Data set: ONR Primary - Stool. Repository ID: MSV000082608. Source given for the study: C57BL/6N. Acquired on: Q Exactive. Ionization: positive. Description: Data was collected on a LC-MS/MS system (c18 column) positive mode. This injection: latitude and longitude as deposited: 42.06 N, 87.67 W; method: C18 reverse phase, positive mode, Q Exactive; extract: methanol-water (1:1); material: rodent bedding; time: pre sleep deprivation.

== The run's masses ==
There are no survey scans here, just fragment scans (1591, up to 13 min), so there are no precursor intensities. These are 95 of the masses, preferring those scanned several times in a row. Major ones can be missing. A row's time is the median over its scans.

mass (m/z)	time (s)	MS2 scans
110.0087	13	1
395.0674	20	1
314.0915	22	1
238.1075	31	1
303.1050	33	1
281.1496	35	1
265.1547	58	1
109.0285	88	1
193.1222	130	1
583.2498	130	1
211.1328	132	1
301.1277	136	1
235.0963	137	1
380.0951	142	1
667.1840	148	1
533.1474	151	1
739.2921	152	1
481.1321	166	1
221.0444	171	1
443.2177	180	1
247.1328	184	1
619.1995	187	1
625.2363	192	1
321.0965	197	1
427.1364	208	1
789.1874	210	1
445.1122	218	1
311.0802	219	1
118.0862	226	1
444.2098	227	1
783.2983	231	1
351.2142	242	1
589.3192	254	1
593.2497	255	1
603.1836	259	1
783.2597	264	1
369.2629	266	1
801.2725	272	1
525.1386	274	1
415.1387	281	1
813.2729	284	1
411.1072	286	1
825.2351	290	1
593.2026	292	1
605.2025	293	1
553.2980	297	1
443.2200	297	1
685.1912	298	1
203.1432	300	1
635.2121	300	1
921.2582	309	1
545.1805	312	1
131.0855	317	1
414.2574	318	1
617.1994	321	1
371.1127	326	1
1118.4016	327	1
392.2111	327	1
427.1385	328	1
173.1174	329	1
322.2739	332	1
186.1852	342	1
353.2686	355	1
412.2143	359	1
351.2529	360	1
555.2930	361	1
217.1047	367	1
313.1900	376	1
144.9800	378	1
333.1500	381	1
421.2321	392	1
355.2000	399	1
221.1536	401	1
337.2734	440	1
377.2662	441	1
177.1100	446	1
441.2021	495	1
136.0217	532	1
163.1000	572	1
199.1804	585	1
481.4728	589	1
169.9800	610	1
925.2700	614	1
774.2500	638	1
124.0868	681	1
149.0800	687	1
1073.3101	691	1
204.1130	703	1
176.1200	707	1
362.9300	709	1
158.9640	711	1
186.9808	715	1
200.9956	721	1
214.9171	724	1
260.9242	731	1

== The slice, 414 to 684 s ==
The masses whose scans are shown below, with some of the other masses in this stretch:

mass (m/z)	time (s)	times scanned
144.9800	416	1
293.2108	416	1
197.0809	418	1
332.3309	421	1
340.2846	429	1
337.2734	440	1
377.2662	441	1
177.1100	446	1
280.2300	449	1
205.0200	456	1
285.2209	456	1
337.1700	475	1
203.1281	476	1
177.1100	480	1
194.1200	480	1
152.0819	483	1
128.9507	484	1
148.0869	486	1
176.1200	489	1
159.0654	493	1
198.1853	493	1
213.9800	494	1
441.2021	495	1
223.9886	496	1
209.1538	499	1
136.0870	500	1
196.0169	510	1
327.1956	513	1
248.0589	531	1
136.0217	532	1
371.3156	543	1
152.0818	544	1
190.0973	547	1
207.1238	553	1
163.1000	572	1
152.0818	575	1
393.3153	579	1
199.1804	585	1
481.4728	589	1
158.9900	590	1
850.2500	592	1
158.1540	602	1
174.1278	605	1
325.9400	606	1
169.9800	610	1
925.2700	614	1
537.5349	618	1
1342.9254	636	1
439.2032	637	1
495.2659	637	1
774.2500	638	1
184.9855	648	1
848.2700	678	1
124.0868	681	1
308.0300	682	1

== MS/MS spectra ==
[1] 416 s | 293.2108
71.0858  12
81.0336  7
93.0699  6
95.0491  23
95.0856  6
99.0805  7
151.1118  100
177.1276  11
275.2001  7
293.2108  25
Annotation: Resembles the [M+H]+ spectrum of FA 18:3;O (m/z 295.2268); the precursor differs by -H2. Likely C18H28O3, observed as [M+H]+. The formula is firmer than the structure.
Assigned peaks:
  m/z 71.0858 C5H11+
  m/z 81.0336 C5H5O+
  m/z 93.0699 C7H9+
  m/z 95.0491 C6H7O+
  m/z 95.0856 C7H11+
  m/z 99.0805 C6H11O+
  m/z 151.1118 C10H15O+
  m/z 177.1276 C12H17O+
  m/z 275.2001 C18H27O2+
  m/z 293.2108 C18H29O3+ (precursor)

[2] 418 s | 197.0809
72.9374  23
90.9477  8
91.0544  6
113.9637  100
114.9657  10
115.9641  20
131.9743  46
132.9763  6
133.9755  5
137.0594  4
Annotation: Best ion formula, uncertain: C10H13O4+. The call may need more than this one scan. Much of the strong signal is not assigned to this ion.

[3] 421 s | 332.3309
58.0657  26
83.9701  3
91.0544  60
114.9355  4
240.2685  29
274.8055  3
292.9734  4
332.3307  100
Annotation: Composition C23H42N+; not identified further.
Assigned peaks:
  m/z 58.0657 C3H8N+
  m/z 91.0544 C7H7+
  m/z 240.2685 C16H34N+
  m/z 332.3307 C23H42N+ (precursor)

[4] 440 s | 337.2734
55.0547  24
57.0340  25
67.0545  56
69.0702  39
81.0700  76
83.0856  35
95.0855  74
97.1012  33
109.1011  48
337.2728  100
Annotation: [M+H-H2O]+ of MG 18:2, C21H38O4.
Assigned peaks:
  m/z 55.0547 C4H7+
  m/z 57.0340 C3H5O+
  m/z 67.0545 C5H7+
  m/z 69.0702 C5H9+
  m/z 81.0700 C6H9+
  m/z 83.0856 C6H11+
  m/z 95.0855 C7H11+
  m/z 97.1012 C7H13+
  m/z 109.1011 C8H13+
  m/z 337.2728 C21H37O3+ (precursor)

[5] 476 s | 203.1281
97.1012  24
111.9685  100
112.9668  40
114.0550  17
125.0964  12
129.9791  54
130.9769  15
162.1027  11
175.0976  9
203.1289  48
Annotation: Best ion formula, uncertain: C10H19O4+. The call may need more than this one scan. Much of the strong signal is not assigned to this ion.

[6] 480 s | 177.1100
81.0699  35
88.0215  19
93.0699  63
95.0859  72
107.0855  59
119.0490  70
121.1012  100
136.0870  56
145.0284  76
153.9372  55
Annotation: Unknown.

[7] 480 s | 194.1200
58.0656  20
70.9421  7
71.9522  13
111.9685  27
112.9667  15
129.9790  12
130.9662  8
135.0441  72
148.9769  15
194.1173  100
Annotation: Ion C11H16NO2+, likely [M+H]+ of C11H15NO2; structure open.

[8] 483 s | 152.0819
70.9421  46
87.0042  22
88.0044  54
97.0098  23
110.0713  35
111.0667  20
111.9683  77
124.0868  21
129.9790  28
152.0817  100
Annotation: Best ion formula, uncertain: C7H10N3O+.

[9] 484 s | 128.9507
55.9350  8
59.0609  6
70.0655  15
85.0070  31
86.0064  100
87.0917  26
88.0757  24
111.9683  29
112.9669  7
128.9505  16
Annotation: Likely inorganic or metal-containing ion. A better scan would help confirm this.

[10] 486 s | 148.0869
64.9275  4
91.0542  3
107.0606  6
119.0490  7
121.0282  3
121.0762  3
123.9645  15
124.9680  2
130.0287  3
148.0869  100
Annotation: Best ion formula, uncertain: C8H10N3+.

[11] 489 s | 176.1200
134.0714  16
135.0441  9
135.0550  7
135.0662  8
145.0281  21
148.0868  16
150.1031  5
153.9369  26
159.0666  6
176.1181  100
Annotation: Low-mass fragments fit 148.0868 C8H10N3+, 134.0714 C7H8N3+.

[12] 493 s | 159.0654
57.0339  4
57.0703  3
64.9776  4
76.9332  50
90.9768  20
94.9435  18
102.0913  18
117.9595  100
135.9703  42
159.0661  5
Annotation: Likely inorganic or metal-containing ion. A better scan would help confirm this.

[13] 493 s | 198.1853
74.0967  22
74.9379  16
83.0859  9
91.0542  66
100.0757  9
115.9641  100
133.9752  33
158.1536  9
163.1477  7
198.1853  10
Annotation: Composition C12H24NO+; not identified further. Much of the strong signal is not assigned to this ion.

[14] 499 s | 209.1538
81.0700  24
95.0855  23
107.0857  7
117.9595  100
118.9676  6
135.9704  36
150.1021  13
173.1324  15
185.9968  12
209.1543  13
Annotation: Best ion formula, uncertain: C13H21O2+. Much of the strong signal is not assigned to this ion.

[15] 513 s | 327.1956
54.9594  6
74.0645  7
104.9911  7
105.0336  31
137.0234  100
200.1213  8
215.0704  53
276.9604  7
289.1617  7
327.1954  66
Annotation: Best structure, with high confidence: Octabenzone, CCCCCCCCOc1ccc(C(=O)c2ccccc2)c(O)c1 (C21H26O3, [M+H]+). Class: Benzene and substituted derivatives.
Assigned peaks:
  m/z 105.0336 C7H5O+ benzoyl
  m/z 137.0234 C7H5O3+
  m/z 215.0704 C13H11O3+ (*Oc1ccc(C(=O)c2ccccc2)c(O)c1)
  m/z 327.1954 C21H27O3+ (precursor)
Structure candidates for C21H26O3 [M+H]+, most likely first:
  91% Octabenzone, CCCCCCCCOc1ccc(C(=O)c2ccccc2)c(O)c1
  9% other

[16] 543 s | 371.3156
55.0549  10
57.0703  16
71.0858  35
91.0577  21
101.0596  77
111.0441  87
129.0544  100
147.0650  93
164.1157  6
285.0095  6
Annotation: Level 2: Di(2-ethylhexyl) adipate | C22H42O4 | [M+H]+ | CCCCC(CC)COC(=O)CCCCC(=O)OCC(CC)CCCC.
Assigned peaks:
  m/z 55.0549 C4H7+
  m/z 57.0703 C4H9+ (*CCCC)
  m/z 71.0858 C5H11+
  m/z 101.0596 C5H9O2+
  m/z 111.0441 C6H7O2+
  m/z 129.0544 C6H9O3+
  m/z 147.0650 C6H11O4+

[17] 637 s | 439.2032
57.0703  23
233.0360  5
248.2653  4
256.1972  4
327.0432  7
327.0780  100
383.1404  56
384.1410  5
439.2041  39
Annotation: Ion C26H32O4P+, likely [M+H]+ of C26H31O4P; structure open.
Assigned peaks:
  m/z 57.0703 C4H9+
  m/z 233.0360 C12H10O3P+
  m/z 327.0780 C18H16O4P+
  m/z 383.1404 C22H24O4P+
  m/z 439.2041 C26H32O4P+ (precursor)
Structure candidates for C26H31O4P [M+H]+, most likely first:
  16% bis(4-tert-butylphenyl) phenyl phosphate, CC(C)(C)c1ccc(OP(=O)(Oc2ccccc2)Oc2ccc(C(C)(C)C)cc2)cc1
  15% bis(2-tert-butylphenyl) phenyl phosphate, CC(C)(C)c1ccccc1OP(=O)(Oc1ccccc1)Oc1ccccc1C(C)(C)C
  5% (2,4-ditert-butylphenyl) diphenyl phosphate, CC(C)(C)c1ccc(OP(=O)(Oc2ccccc2)Oc2ccccc2)c(C(C)(C)C)c1
  3% bis(3-tert-butylphenyl) phenyl phosphate, CC(C)(C)c1cccc(OP(=O)(Oc2ccccc2)Oc2cccc(C(C)(C)C)c2)c1
  61% other

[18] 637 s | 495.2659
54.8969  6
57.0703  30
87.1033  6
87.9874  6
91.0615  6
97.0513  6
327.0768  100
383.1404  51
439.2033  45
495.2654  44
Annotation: Ion C30H40O4P+, likely [M+H]+ of C30H39O4P; structure open.
Assigned peaks:
  m/z 57.0703 C4H9+
  m/z 327.0768 C18H16O4P+
  m/z 383.1404 C22H24O4P+
  m/z 439.2033 C26H32O4P+
  m/z 495.2654 C30H40O4P+ (precursor)
Structure candidates for C30H39O4P [M+H]+, most likely first:
  23% tris(4-tert-butylphenyl) phosphate, CC(C)(C)c1ccc(OP(=O)(Oc2ccc(C(C)(C)C)cc2)Oc2ccc(C(C)(C)C)cc2)cc1
  8% Tris(tert-butylphenyl) phosphate, CC(C)(C)c1ccccc1OP(=O)(Oc1ccccc1C(C)(C)C)Oc1ccccc1C(C)(C)C
  69% other

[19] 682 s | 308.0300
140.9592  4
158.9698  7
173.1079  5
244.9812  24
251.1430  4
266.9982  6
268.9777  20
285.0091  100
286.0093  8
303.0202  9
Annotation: Likely siloxane background ion.

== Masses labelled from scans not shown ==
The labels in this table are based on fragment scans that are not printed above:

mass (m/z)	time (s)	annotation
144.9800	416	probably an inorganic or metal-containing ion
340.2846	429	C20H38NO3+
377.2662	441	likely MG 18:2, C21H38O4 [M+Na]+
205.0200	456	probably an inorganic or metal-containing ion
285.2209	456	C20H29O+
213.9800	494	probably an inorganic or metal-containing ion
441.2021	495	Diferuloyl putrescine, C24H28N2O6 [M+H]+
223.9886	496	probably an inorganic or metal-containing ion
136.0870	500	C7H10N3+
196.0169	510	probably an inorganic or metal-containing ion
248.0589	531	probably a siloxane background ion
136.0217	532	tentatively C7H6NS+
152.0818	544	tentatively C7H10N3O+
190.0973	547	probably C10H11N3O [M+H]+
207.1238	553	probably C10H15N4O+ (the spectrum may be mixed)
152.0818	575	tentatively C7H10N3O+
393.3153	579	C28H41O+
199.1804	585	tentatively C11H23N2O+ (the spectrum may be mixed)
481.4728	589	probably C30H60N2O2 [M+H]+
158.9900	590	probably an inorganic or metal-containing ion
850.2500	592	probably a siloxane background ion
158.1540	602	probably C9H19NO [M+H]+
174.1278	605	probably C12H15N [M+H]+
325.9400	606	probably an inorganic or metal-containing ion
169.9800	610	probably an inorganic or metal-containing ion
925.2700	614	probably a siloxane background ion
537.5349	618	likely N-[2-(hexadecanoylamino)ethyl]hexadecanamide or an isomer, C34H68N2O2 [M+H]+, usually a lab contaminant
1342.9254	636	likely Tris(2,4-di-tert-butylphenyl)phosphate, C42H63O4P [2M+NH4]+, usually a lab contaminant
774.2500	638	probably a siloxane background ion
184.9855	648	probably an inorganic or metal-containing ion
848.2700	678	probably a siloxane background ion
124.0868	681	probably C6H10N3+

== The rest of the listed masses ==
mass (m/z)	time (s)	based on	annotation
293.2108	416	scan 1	probably C18H28O3 [M+H]+
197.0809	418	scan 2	tentatively C10H13O4+ (the spectrum may be mixed)
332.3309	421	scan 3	C23H42N+
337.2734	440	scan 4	MG 18:2, C21H38O4 [M+H-H2O]+
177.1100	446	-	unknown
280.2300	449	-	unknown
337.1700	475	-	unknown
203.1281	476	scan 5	tentatively C10H19O4+ (the spectrum may be mixed)
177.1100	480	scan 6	unknown
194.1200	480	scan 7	probably C11H15NO2 [M+H]+
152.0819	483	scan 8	tentatively C7H10N3O+
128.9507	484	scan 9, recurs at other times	probably an inorganic or metal-containing ion (perhaps background, or a peak's tail)
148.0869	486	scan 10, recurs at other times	tentatively C8H10N3+ (perhaps background, or a peak's tail)
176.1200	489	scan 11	unknown
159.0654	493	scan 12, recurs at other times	probably an inorganic or metal-containing ion (perhaps background, or a peak's tail)
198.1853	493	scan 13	probably C12H24NO+ (the spectrum may be mixed)
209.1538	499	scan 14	tentatively C13H21O2+ (the spectrum may be mixed)
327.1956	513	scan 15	Octabenzone, C21H26O3 [M+H]+, usually a lab contaminant
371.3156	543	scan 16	putatively Di(2-ethylhexyl) adipate, C22H42O4 [M+H]+, usually a lab contaminant
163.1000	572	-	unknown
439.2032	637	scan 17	probably C26H31O4P [M+H]+
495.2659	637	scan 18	probably C30H39O4P [M+H]+
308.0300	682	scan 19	probably a siloxane background ion